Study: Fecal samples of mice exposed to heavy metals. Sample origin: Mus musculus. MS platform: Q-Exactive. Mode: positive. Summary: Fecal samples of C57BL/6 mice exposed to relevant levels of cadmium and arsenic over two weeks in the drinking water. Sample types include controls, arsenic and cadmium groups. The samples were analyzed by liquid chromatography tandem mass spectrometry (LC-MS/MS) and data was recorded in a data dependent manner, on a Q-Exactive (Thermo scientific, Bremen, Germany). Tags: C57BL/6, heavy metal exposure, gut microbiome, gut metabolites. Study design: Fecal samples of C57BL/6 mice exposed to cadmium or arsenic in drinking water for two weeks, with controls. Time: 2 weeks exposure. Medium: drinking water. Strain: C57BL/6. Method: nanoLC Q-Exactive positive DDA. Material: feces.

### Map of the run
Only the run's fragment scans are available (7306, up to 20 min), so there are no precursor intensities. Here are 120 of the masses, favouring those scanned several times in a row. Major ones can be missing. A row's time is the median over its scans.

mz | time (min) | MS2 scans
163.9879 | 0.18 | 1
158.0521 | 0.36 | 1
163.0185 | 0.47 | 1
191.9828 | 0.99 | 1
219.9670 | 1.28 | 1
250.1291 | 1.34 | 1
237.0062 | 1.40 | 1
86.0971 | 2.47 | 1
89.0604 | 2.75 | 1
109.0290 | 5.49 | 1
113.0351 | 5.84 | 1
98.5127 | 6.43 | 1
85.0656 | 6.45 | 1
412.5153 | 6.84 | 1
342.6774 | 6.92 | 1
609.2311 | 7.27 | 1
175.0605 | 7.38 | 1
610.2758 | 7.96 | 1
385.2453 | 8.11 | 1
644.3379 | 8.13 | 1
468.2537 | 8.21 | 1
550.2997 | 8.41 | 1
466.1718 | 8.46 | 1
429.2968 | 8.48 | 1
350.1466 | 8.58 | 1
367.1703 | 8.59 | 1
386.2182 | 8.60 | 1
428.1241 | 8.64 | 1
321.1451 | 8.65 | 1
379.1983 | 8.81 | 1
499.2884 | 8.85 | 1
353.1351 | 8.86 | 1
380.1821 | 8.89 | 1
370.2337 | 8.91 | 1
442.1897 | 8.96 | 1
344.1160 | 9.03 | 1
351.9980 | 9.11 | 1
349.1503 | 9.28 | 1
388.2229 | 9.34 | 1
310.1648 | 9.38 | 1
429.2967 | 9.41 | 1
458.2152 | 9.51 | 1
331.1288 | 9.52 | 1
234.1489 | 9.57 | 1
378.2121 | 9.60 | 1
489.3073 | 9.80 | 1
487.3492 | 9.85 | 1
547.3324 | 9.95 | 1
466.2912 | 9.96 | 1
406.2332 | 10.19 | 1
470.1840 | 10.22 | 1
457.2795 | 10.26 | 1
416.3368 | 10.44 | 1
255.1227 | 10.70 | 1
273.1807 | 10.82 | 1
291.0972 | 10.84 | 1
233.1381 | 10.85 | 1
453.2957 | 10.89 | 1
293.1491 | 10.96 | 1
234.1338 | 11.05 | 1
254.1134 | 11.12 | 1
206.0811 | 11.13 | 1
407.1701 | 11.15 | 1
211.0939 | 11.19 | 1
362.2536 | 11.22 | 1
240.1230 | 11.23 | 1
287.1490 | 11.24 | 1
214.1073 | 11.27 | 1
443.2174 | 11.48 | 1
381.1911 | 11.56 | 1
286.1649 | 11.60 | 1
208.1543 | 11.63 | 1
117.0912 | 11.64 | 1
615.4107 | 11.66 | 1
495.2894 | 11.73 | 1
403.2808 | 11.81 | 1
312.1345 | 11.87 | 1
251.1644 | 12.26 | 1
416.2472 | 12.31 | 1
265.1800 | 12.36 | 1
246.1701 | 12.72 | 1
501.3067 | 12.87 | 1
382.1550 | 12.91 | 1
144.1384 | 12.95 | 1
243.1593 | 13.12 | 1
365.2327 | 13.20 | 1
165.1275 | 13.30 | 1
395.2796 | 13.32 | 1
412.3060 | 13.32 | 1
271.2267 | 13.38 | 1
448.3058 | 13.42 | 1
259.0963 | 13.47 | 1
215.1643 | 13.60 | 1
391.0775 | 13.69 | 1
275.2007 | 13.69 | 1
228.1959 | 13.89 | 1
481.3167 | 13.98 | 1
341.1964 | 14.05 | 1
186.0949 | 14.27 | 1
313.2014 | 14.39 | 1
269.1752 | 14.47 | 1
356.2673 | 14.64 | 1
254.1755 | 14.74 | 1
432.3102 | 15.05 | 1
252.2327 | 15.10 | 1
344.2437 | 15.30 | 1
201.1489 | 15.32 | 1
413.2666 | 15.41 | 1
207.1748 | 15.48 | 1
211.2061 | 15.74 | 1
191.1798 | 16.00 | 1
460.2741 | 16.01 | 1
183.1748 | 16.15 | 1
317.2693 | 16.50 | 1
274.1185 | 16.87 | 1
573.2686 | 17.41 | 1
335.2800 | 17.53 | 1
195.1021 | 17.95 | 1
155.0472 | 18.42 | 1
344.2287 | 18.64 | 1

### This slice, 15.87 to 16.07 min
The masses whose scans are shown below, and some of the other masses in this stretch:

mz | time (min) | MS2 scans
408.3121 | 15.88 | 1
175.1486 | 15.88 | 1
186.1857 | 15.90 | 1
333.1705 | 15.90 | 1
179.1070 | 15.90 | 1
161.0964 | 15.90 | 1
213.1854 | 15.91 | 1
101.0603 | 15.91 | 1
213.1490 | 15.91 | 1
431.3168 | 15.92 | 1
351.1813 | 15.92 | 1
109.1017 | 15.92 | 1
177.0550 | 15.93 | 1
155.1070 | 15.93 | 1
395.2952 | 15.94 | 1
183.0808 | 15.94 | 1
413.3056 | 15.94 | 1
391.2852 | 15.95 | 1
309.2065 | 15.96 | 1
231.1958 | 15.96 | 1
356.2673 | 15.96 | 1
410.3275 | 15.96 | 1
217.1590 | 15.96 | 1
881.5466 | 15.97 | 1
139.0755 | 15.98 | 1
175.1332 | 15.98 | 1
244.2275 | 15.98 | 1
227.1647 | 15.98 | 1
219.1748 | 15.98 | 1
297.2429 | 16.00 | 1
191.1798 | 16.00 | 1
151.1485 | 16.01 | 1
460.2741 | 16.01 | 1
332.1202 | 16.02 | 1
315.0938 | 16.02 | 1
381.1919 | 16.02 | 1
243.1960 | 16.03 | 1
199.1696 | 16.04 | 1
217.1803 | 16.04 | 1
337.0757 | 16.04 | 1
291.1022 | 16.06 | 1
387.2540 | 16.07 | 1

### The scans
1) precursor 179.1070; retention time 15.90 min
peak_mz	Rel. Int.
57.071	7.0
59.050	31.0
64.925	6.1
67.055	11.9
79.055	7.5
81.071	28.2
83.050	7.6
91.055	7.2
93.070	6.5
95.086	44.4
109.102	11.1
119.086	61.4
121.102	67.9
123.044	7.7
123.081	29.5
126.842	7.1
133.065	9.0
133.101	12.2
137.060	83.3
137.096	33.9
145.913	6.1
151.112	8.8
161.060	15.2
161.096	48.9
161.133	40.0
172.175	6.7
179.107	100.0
Ion formula C11H15O2+; adduct and structure open. Confidence 1.00.
Peak assignments:
  57.071 C4H9+
  59.050 C3H7O+
  67.055 C5H7+
  79.055 C6H7+
  81.071 C6H9+ (C5H6O2 lost)
  83.050 C5H7O+ (C6H8O lost)
  91.055 C7H7+ (C4H8O2 lost)
  93.070 C7H9+ (C4H6O2 lost)
  95.086 C7H11+ (C4H4O2 lost)
  109.102 C8H13+ (C3H2O2 lost)
  119.086 C9H11+ (C2H4O2 lost)
  121.102 C9H13+ (C2H2O2 lost)
  123.044 C7H7O2+ (C4H8 lost)
  123.081 C8H11O+ (C3H4O lost)
  133.065 C9H9O+ (C2H6O lost)
  133.101 C10H13+ (CH2O2 lost)
  137.060 C8H9O2+ (C3H6 lost)
  137.096 C9H13O+ (C2H2O lost)
  151.112 C10H15O+ (CO lost)
  161.096 C11H13O+ (H2O lost)
  179.107 C11H15O2+ precursor

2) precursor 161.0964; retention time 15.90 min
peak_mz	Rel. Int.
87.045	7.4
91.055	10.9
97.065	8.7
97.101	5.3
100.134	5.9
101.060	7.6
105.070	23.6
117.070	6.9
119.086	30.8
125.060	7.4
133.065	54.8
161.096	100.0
Ion formula C11H13O+; adduct and structure open. Confidence 0.99.
Structure candidates for C11H14O2 [M+H-H2O]+, most likely first:
  0.11 3-(4-ethylphenyl)propanoic Acid, CCc1ccc(CCC(=O)O)cc1
  0.04 Ethyl 3-phenylpropionate, CCOC(=O)CCc1ccccc1
  0.85 not listed
Peak assignments:
  91.055 C7H7+ (C4H6O lost)
  97.065 C6H9O+ (C5H4 lost)
  105.070 C8H9+ (C3H4O lost)
  117.070 C9H9+ (C2H4O lost)
  119.086 C9H11+ (C2H2O lost)
  133.065 C9H9O+ (C2H4 lost)
  161.096 C11H13O+ precursor

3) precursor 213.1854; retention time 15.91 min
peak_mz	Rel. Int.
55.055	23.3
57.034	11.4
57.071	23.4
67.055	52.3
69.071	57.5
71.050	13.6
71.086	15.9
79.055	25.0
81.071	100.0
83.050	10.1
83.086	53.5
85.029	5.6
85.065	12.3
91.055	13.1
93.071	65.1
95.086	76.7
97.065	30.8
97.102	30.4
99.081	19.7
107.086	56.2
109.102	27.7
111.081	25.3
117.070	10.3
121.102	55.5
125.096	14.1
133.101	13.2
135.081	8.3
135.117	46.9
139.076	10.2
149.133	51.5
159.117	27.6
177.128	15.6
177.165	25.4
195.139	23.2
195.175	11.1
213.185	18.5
Ion formula C13H25O2+; adduct and structure open. Confidence 1.00.
Peak assignments:
  55.055 C4H7+
  57.034 C3H5O+
  57.071 C4H9+
  67.055 C5H7+
  69.071 C5H9+
  71.050 C4H7O+
  71.086 C5H11+
  79.055 C6H7+
  81.071 C6H9+
  83.050 C5H7O+
  83.086 C6H11+
  85.029 C4H5O2+
  85.065 C5H9O+
  91.055 C7H7+
  93.071 C7H9+
  95.086 C7H11+
  97.065 C6H9O+
  97.102 C7H13+
  99.081 C6H11O+
  107.086 C8H11+
  109.102 C8H13+
  111.081 C7H11O+
  125.096 C8H13O+ (C5H12O lost)
  133.101 C10H13+
  135.117 C10H15+
  149.133 C11H17+
  177.165 C13H21+ (2 H2O lost)
  195.175 C13H23O+ (H2O lost)
  213.185 C13H25O2+ precursor

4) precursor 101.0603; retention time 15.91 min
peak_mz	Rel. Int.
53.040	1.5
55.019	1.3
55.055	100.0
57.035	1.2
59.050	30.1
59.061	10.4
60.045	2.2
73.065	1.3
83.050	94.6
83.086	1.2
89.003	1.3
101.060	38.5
Ion formula C5H9O2+; adduct and structure open. Confidence 1.00.
Peak assignments:
  55.055 C4H7+ (CH2O2 lost)
  59.050 C3H7O+ (C2H2O lost)
  83.050 C5H7O+ (H2O lost)
  101.060 C5H9O2+ precursor

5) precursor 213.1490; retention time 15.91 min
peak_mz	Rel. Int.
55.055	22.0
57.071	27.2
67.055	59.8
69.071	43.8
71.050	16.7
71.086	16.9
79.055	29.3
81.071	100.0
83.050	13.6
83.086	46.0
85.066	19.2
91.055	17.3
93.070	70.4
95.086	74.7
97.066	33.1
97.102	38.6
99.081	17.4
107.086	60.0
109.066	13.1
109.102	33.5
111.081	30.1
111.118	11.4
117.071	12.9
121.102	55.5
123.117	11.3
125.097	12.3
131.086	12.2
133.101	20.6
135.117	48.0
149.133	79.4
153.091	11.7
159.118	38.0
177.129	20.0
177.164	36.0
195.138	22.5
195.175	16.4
Ion formula C12H21O3+; adduct and structure open. Confidence 1.00.
Structure candidates for C12H22O4 [M+H-H2O]+, most likely first:
  0.13 Dodecanedioic acid, O=C(O)CCCCCCCCCCC(=O)O
  0.87 not listed
Peak assignments:
  55.055 C4H7+
  57.071 C4H9+
  67.055 C5H7+
  69.071 C5H9+
  71.050 C4H7O+
  71.086 C5H11+
  79.055 C6H7+
  81.071 C6H9+
  83.050 C5H7O+
  83.086 C6H11+
  85.066 C5H9O+
  91.055 C7H7+
  93.070 C7H9+
  95.086 C7H11+
  97.066 C6H9O+
  97.102 C7H13+
  99.081 C6H11O+
  107.086 C8H11+
  109.066 C7H9O+
  109.102 C8H13+
  111.081 C7H11O+
  111.118 C8H15+
  117.071 C9H9+
  121.102 C9H13+ (C3H8O3 lost)
  123.117 C9H15+ (C3H6O3 lost)
  125.097 C8H13O+ (C4H8O2 lost)
  131.086 C10H11+
  133.101 C10H13+
  135.117 C10H15+ (C2H6O3 lost)
  149.133 C11H17+ (CH2O2 + H2O lost)
  153.091 C9H13O2+ (C3H8O lost)
  159.118 C12H15+ (3 H2O lost)
  177.129 C12H17O+ (2 H2O lost)
  195.138 C12H19O2+ (H2O lost)

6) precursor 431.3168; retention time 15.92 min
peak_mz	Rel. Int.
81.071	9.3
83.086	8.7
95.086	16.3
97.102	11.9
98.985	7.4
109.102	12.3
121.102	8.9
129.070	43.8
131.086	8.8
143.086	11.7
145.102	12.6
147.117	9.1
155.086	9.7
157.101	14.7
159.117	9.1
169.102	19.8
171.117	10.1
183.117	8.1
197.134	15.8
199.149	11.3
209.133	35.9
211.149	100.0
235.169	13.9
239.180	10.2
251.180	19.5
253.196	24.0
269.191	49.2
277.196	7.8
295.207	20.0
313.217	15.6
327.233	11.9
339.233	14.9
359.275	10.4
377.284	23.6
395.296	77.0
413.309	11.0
Ion formula C27H43O4+; adduct and structure open. Confidence 1.00.
Peak assignments:
  81.071 C6H9+
  83.086 C6H11+
  95.086 C7H11+
  97.102 C7H13+
  109.102 C8H13+
  121.102 C9H13+
  129.070 C10H9+
  131.086 C10H11+
  143.086 C11H11+
  145.102 C11H13+
  147.117 C11H15+
  155.086 C12H11+
  157.101 C12H13+
  159.117 C12H15+
  169.102 C13H13+
  171.117 C13H15+
  183.117 C14H15+
  197.134 C15H17+
  199.149 C15H19+
  209.133 C16H17+
  211.149 C16H19+
  235.169 C15H23O2+
  239.180 C18H23+
  253.196 C19H25+
  269.191 C19H25O+
  313.217 C21H29O2+
  327.233 C22H31O2+
  359.275 C27H35+
  377.284 C27H37O+ (3 H2O lost)
  395.296 C27H39O2+ (2 H2O lost)
  413.309 C27H41O3+ (H2O lost)

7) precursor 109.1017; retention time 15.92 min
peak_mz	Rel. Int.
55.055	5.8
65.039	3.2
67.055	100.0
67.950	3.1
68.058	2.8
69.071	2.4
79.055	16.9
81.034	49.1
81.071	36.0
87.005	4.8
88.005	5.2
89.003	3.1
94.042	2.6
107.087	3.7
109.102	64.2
Ion formula C8H13+; adduct and structure open. Confidence 1.00.
Peak assignments:
  55.055 C4H7+ (C4H6 lost)
  67.055 C5H7+ (C3H6 lost)
  79.055 C6H7+ (C2H6 lost)
  81.071 C6H9+ (C2H4 lost)
  109.102 C8H13+ precursor

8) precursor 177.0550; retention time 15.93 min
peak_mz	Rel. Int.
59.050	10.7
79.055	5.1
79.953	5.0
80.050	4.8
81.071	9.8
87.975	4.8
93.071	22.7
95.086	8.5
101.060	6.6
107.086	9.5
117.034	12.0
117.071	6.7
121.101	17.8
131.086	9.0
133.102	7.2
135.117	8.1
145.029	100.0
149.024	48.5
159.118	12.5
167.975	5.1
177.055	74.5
C10H9O3+; most likely C10H8O3 as [M+H]+. No structure assigned. Confidence 0.90.
Peak assignments:
  79.055 C6H7+ (C4H2O3 lost)
  93.071 C7H9+ (C3O3 lost)
  117.034 C8H5O+ (C2H4O2 lost)
  145.029 C9H5O2+ (CH4O lost)
  149.024 C8H5O3+ (C2H4 lost)
  177.055 C10H9O3+ precursor

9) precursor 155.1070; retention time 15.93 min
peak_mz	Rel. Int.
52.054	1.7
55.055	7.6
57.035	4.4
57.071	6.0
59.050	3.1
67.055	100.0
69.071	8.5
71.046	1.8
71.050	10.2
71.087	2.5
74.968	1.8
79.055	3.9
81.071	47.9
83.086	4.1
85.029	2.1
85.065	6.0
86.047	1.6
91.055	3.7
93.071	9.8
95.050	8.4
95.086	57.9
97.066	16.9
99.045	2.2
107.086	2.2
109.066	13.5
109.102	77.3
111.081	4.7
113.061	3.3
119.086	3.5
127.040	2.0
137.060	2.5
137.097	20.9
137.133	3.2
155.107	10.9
Ion formula C9H15O2+; adduct and structure open. Confidence 1.00.
Peak assignments:
  55.055 C4H7+
  57.035 C3H5O+ (C6H10O lost)
  57.071 C4H9+ (C5H6O2 lost)
  67.055 C5H7+ (C4H8O2 lost)
  69.071 C5H9+ (C4H6O2 lost)
  71.050 C4H7O+ (C5H8O lost)
  81.071 C6H9+ (C3H6O2 lost)
  83.086 C6H11+ (C3H4O2 lost)
  85.065 C5H9O+ (C4H6O lost)
  93.071 C7H9+ (C2H6O2 lost)
  95.050 C6H7O+ (C3H8O lost)
  95.086 C7H11+ (C2H4O2 lost)
  97.066 C6H9O+ (C3H6O lost)
  109.066 C7H9O+ (C2H6O lost)
  109.102 C8H13+ (CH2O2 lost)
  111.081 C7H11O+ (C2H4O lost)
  137.097 C9H13O+ (H2O lost)
  155.107 C9H15O2+ precursor

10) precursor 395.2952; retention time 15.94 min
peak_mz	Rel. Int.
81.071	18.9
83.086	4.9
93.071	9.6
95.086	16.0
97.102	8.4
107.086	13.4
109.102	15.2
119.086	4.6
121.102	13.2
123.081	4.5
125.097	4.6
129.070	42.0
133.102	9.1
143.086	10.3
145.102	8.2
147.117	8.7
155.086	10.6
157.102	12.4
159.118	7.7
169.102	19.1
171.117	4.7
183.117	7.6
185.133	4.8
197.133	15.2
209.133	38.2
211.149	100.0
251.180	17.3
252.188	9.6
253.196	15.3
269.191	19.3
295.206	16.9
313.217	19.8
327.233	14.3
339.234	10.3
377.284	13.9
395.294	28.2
Ion formula C27H39O2+; adduct and structure open. Confidence 0.99.
Peak assignments:
  81.071 C6H9+
  83.086 C6H11+
  93.071 C7H9+
  95.086 C7H11+
  97.102 C7H13+
  107.086 C8H11+
  109.102 C8H13+
  119.086 C9H11+
  121.102 C9H13+
  123.081 C8H11O+
  125.097 C8H13O+
  129.070 C10H9+
  133.102 C10H13+
  143.086 C11H11+
  145.102 C11H13+
  147.117 C11H15+
  155.086 C12H11+
  157.102 C12H13+
  159.118 C12H15+
  169.102 C13H13+
  171.117 C13H15+
  183.117 C14H15+
  185.133 C14H17+
  197.133 C15H17+
  209.133 C16H17+
  211.149 C16H19+
  251.180 C19H23+
  253.196 C19H25+
  269.191 C19H25O+
  295.206 C21H27O+
  313.217 C21H29O2+ (C6H10 lost)
  327.233 C22H31O2+ (C5H8 lost)
  339.234 C23H31O2+ (C4H8 lost)
  377.284 C27H37O+ (H2O lost)
  395.294 C27H39O2+ precursor

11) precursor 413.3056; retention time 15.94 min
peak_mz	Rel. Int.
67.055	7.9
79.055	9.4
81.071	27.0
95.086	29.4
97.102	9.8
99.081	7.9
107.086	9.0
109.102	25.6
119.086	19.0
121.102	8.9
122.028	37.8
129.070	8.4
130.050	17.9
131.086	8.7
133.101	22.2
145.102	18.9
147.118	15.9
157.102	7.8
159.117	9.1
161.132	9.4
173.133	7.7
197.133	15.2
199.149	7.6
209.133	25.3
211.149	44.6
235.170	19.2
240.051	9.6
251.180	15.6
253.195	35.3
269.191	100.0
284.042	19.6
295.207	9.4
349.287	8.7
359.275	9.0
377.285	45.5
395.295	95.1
Ion formula C27H41O3+; adduct and structure open. Confidence 1.00. Class: Steroids and steroid derivatives.
Peak assignments:
  67.055 C5H7+
  79.055 C6H7+
  81.071 C6H9+
  95.086 C7H11+
  97.102 C7H13+
  99.081 C6H11O+
  107.086 C8H11+
  109.102 C8H13+
  119.086 C9H11+
  121.102 C9H13+
  129.070 C10H9+
  131.086 C10H11+
  133.101 C10H13+
  145.102 C11H13+
  147.118 C11H15+
  157.102 C12H13+
  159.117 C12H15+
  161.132 C12H17+
  173.133 C13H17+
  197.133 C15H17+
  199.149 C15H19+
  209.133 C16H17+
  211.149 C16H19+
  235.170 C15H23O2+
  251.180 C19H23+
  253.195 C19H25+
  269.191 C19H25O+
  295.207 C21H27O+
  359.275 C27H35+ (3 H2O lost)
  377.285 C27H37O+ (2 H2O lost)
  395.295 C27H39O2+ (H2O lost)

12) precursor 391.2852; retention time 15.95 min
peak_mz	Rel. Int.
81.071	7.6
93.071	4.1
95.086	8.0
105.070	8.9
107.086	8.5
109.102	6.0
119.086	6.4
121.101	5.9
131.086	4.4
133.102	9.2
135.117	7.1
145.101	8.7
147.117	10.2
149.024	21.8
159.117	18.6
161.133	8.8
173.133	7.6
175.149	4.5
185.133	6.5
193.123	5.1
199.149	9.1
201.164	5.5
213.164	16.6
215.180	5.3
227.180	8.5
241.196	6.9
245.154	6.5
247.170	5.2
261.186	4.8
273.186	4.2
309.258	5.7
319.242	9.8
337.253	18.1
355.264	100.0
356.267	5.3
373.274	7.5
C24H39O4+; most likely C24H38O4 as [M+H]+. No structure assigned. Confidence 0.79.
Structure candidates for C24H38O4 [M+H]+, most likely first:
  0.09 CC(CCC(=O)O)C1CCC2C3CC(=O)C4CC(O)CCC4(C)C3CCC12C
  0.05 3beta,7beta-Dihydroxychol-5-en-24-oic Acid, CC(CCC(=O)O)C1CCC2C3C(O)C=C4CC(O)CCC4(C)C3CCC12C
  0.86 not listed
Peak assignments:
  81.071 C6H9+
  93.071 C7H9+
  95.086 C7H11+
  105.070 C8H9+
  107.086 C8H11+
  109.102 C8H13+
  119.086 C9H11+
  121.101 C9H13+
  131.086 C10H11+
  133.102 C10H13+
  135.117 C10H15+
  145.101 C11H13+
  147.117 C11H15+
  149.024 C8H5O3+
  159.117 C12H15+
  161.133 C12H17+
  173.133 C13H17+
  175.149 C13H19+
  185.133 C14H17+
  193.123 C12H17O2+
  199.149 C15H19+
  201.164 C15H21+
  213.164 C16H21+
  215.180 C16H23+
  227.180 C17H23+
  241.196 C18H25+
  245.154 C16H21O2+
  247.170 C16H23O2+
  261.186 C17H25O2+
  273.186 C18H25O2+
  309.258 C23H33+
  319.242 C24H31+
  337.253 C24H33O+ (3 H2O lost)
  355.264 C24H35O2+ (2 H2O lost)
  373.274 C24H37O3+ (H2O lost)

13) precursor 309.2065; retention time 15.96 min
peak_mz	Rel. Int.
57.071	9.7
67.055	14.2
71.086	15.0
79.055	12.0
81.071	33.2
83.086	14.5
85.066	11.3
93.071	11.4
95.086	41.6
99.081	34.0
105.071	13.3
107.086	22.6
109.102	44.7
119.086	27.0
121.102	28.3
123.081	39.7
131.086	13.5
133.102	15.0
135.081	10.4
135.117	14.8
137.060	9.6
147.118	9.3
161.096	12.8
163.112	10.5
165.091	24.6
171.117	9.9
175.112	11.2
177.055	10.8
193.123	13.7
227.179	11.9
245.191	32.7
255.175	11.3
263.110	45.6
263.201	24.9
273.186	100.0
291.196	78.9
Ion formula C18H29O4+; adduct and structure open. Confidence 1.00.
Peak assignments:
  57.071 C4H9+
  67.055 C5H7+
  71.086 C5H11+
  79.055 C6H7+
  81.071 C6H9+
  83.086 C6H11+
  85.066 C5H9O+
  93.071 C7H9+
  95.086 C7H11+
  99.081 C6H11O+
  105.071 C8H9+
  107.086 C8H11+
  109.102 C8H13+
  119.086 C9H11+
  121.102 C9H13+
  123.081 C8H11O+
  131.086 C10H11+
  133.102 C10H13+
  135.081 C9H11O+
  135.117 C10H15+
  137.060 C8H9O2+
  147.118 C11H15+
  161.096 C11H13O+
  163.112 C11H15O+
  165.091 C10H13O2+
  175.112 C12H15O+
  193.123 C12H17O2+
  245.191 C17H25O+ (CH2O2 + H2O lost)
  255.175 C18H23O+ (3 H2O lost)
  263.201 C17H27O2+ (CH2O2 lost)
  273.186 C18H25O2+ (2 H2O lost)
  291.196 C18H27O3+ (H2O lost)

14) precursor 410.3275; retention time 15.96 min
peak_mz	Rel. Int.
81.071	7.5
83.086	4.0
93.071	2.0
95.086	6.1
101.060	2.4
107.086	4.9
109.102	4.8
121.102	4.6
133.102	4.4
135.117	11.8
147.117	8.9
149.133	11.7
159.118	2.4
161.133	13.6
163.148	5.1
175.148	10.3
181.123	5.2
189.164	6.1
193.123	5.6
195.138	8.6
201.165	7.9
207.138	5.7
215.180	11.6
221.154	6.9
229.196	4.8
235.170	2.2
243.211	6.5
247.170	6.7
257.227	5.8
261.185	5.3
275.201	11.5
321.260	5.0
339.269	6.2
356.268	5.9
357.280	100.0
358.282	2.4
[M+NH4]+ of C24H40O4; probably Deoxycholic acid, CC(CCC(=O)O)C1CCC2C3CCC4CC(O)CCC4(C)C3CC(O)C12C or a near isomer. Confidence 0.84.
Structure candidates for C24H40O4 [M+NH4]+, most likely first:
  0.41 Deoxycholic acid, CC(CCC(=O)O)C1CCC2C3CCC4CC(O)CCC4(C)C3CC(O)C12C
  0.08 Hyodeoxycholic acid, CC(CCC(=O)O)C1CCC2C3CC(O)C4CC(O)CCC4(C)C3CCC12C
  0.08 ChenoDeoxyCholic acid, CC(CCC(=O)O)C1CCC2C3C(O)CC4CC(O)CCC4(C)C3CCC12C
  0.04 CC(CCC(=O)O)C1CCC2C3CCC4CC(O)CCC4(C)C3C(O)CC12C
  0.04 11beta,12beta-Dihydroxy-5beta-cholan-24-oic Acid, CC(CCC(=O)O)C1CCC2C3CCC4CCCCC4(C)C3C(O)C(O)C12C
  0.35 not listed
Peak assignments:
  81.071 C6H9+
  83.086 C6H11+
  95.086 C7H11+
  107.086 C8H11+
  109.102 C8H13+
  121.102 C9H13+
  133.102 C10H13+
  135.117 C10H15+
  147.117 C11H15+
  149.133 C11H17+
  161.133 C12H17+
  163.148 C12H19+
  175.148 C13H19+
  181.123 C11H17O2+
  189.164 C14H21+
  193.123 C12H17O2+
  195.138 C12H19O2+
  201.165 C15H21+
  207.138 C13H19O2+
  215.180 C16H23+
  221.154 C14H21O2+
  321.260 C24H33+
  339.269 C24H35O+
  357.280 C24H37O2+ (2 H2O + NH3 lost)

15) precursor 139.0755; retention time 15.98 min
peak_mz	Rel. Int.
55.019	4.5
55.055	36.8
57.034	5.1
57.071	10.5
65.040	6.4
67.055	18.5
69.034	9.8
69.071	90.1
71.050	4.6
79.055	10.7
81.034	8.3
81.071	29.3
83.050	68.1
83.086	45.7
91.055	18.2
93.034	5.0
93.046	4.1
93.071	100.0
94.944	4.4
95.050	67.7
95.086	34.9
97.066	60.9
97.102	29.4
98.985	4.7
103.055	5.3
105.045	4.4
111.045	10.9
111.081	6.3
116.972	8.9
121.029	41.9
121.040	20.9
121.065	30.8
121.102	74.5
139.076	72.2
C8H11O2+; most likely C8H10O2 as [M+H]+. No structure assigned. Confidence 0.96.
Peak assignments:
  55.019 C3H3O+ (C5H8O lost)
  55.055 C4H7+ (C4H4O2 lost)
  57.034 C3H5O+ (C5H6O lost)
  57.071 C4H9+ (C4H2O2 lost)
  65.040 C5H5+ (C3H6O2 lost)
  67.055 C5H7+ (C3H4O2 lost)
  69.034 C4H5O+ (C4H6O lost)
  69.071 C5H9+ (C3H2O2 lost)
  71.050 C4H7O+ (C4H4O lost)
  79.055 C6H7+ (C2H4O2 lost)
  81.034 C5H5O+ (C3H6O lost)
  81.071 C6H9+ (C2H2O2 lost)
  83.050 C5H7O+ (C3H4O lost)
  83.086 C6H11+ (C2O2 lost)
  91.055 C7H7+ (CH4O2 lost)
  93.034 C6H5O+ (C2H6O lost)
  93.071 C7H9+ (CH2O2 lost)
  95.050 C6H7O+ (C2H4O lost)
  95.086 C7H11+ (CO2 lost)
  97.066 C6H9O+ (C2H2O lost)
  103.055 C8H7+ (2 H2O lost)
  111.045 C6H7O2+ (C2H4 lost)
  111.081 C7H11O+ (CO lost)
  121.065 C8H9O+ (H2O lost)
  139.076 C8H11O2+ precursor

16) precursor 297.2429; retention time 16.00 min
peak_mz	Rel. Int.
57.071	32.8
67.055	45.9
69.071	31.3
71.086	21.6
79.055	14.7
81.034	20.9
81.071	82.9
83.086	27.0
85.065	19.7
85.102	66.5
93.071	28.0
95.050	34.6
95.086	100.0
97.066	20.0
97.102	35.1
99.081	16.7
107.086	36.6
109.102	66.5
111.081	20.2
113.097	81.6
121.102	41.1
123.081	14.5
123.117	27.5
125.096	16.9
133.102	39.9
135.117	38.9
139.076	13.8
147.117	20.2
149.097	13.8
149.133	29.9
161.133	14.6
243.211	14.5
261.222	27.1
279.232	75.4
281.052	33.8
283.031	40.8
Ion formula C18H33O3+; adduct and structure open. Confidence 1.00.
Peak assignments:
  57.071 C4H9+
  67.055 C5H7+
  69.071 C5H9+
  71.086 C5H11+
  79.055 C6H7+
  81.034 C5H5O+
  81.071 C6H9+
  83.086 C6H11+
  85.065 C5H9O+
  85.102 C6H13+
  93.071 C7H9+
  95.050 C6H7O+
  95.086 C7H11+
  97.066 C6H9O+
  97.102 C7H13+
  99.081 C6H11O+
  107.086 C8H11+
  109.102 C8H13+
  111.081 C7H11O+
  113.097 C7H13O+
  121.102 C9H13+
  123.081 C8H11O+
  123.117 C9H15+
  125.096 C8H13O+
  133.102 C10H13+
  135.117 C10H15+
  139.076 C8H11O2+
  147.117 C11H15+
  149.097 C10H13O+
  149.133 C11H17+
  161.133 C12H17+
  243.211 C18H27+ (3 H2O lost)
  261.222 C18H29O+ (2 H2O lost)
  279.232 C18H31O2+ (H2O lost)

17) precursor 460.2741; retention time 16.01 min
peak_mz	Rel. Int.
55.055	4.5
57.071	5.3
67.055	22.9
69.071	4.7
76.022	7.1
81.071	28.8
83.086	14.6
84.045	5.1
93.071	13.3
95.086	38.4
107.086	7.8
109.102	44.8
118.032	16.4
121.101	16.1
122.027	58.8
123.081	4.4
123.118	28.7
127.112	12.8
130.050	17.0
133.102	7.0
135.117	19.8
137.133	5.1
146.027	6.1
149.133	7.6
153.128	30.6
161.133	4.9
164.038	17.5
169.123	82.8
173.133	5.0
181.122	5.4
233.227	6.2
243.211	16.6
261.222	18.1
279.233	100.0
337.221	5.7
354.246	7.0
C23H42NO6S+; most likely C23H41NO6S as [M+H]+. No structure assigned. Confidence 0.78.
Peak assignments:
  55.055 C4H7+
  57.071 C4H9+
  67.055 C5H7+
  69.071 C5H9+
  76.022 C2H6NS+
  81.071 C6H9+
  83.086 C6H11+
  84.045 C4H6NO+
  93.071 C7H9+
  95.086 C7H11+
  107.086 C8H11+
  109.102 C8H13+
  118.032 C4H8NOS+
  121.101 C9H13+
  122.027 C3H8NO2S+
  123.081 C8H11O+
  123.118 C9H15+
  127.112 C8H15O+
  130.050 C5H8NO3+
  133.102 C10H13+
  135.117 C10H15+
  137.133 C10H17+
  146.027 C5H8NO2S+
  149.133 C11H17+
  153.128 C10H17O+
  161.133 C12H17+
  164.038 C5H10NO3S+
  169.123 C10H17O2+
  173.133 C13H17+
  181.122 C11H17O2+
  233.227 C17H29+
  243.211 C18H27+
  261.222 C18H29O+
  279.233 C18H31O2+
  337.221 C20H33O2S+

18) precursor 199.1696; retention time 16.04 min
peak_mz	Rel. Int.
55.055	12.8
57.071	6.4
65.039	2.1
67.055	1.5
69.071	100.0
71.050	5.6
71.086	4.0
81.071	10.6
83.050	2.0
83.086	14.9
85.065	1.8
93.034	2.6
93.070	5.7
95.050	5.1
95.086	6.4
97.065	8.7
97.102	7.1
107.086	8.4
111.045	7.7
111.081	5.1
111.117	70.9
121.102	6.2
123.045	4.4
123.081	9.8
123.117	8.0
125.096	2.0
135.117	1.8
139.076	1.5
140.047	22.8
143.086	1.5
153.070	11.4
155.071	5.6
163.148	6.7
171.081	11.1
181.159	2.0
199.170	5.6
C12H23O2+; most likely C12H22O2 as [M+H]+. No structure assigned. Confidence 0.83.
Peak assignments:
  55.055 C4H7+
  57.071 C4H9+
  69.071 C5H9+
  71.050 C4H7O+
  81.071 C6H9+
  83.086 C6H11+
  93.070 C7H9+
  95.050 C6H7O+
  95.086 C7H11+
  97.065 C6H9O+
  97.102 C7H13+
  107.086 C8H11+
  111.081 C7H11O+ (C5H12O lost)
  111.117 C8H15+ (C4H8O2 lost)
  121.102 C9H13+
  123.117 C9H15+ (C3H8O2 lost)
  163.148 C12H19+ (2 H2O lost)
  199.170 C12H23O2+ precursor

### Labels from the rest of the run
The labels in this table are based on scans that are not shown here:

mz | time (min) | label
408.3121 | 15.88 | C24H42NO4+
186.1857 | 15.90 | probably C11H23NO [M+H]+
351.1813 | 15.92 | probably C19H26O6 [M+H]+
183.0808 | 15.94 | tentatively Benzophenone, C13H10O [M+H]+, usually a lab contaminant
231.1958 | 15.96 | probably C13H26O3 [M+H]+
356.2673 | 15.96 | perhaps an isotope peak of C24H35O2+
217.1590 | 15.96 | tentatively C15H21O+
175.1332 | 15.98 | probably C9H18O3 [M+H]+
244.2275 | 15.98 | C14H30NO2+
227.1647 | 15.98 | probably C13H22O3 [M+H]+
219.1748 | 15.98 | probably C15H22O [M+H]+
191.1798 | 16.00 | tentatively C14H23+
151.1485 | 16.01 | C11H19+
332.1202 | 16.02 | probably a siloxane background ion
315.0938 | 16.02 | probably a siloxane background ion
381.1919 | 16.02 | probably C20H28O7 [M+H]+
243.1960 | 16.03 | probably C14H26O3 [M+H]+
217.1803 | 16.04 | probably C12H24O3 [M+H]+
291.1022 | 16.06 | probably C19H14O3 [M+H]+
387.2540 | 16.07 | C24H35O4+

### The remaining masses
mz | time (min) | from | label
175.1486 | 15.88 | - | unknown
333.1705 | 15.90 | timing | probably [M+H-H2O]+ of the molecule that gives 351.1813 (C19H26O6)
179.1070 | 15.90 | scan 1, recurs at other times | C11H15O2+ (perhaps background, or a peak's tail)
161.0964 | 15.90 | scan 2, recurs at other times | C11H13O+ (perhaps background, or a peak's tail)
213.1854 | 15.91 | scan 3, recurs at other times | C13H25O2+ (perhaps background, or a peak's tail)
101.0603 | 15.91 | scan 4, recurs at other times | C5H9O2+ (perhaps background, or a peak's tail)
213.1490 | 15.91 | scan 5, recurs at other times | C12H21O3+ (perhaps background, or a peak's tail)
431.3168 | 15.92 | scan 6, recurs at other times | C27H43O4+ (perhaps background, or a peak's tail)
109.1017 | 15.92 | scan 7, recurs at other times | C8H13+ (perhaps background, or a peak's tail)
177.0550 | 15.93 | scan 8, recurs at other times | probably C10H8O3 [M+H]+ (perhaps background, or a peak's tail)
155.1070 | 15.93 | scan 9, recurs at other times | C9H15O2+ (perhaps background, or a peak's tail)
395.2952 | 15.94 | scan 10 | C27H39O2+
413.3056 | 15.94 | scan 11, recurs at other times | C27H41O3+ (perhaps background, or a peak's tail)
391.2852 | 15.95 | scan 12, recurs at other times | probably C24H38O4 [M+H]+ (perhaps background, or a peak's tail)
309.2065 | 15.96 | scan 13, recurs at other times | C18H29O4+ (perhaps background, or a peak's tail)
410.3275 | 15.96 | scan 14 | likely Deoxycholic acid or an isomer, C24H40O4 [M+NH4]+
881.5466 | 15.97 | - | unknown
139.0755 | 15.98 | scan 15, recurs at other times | probably C8H10O2 [M+H]+ (perhaps background, or a peak's tail)
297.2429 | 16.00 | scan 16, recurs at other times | C18H33O3+ (perhaps background, or a peak's tail)
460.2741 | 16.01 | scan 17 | probably C23H41NO6S [M+H]+
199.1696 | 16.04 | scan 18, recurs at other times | probably C12H22O2 [M+H]+ (perhaps background, or a peak's tail)
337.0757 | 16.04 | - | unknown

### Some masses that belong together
- At 15.92 min, 2 masses probably come from one molecule, C19H26O6: 351.1813 [M+H]+ and 333.1705 [M+H-H2O]+.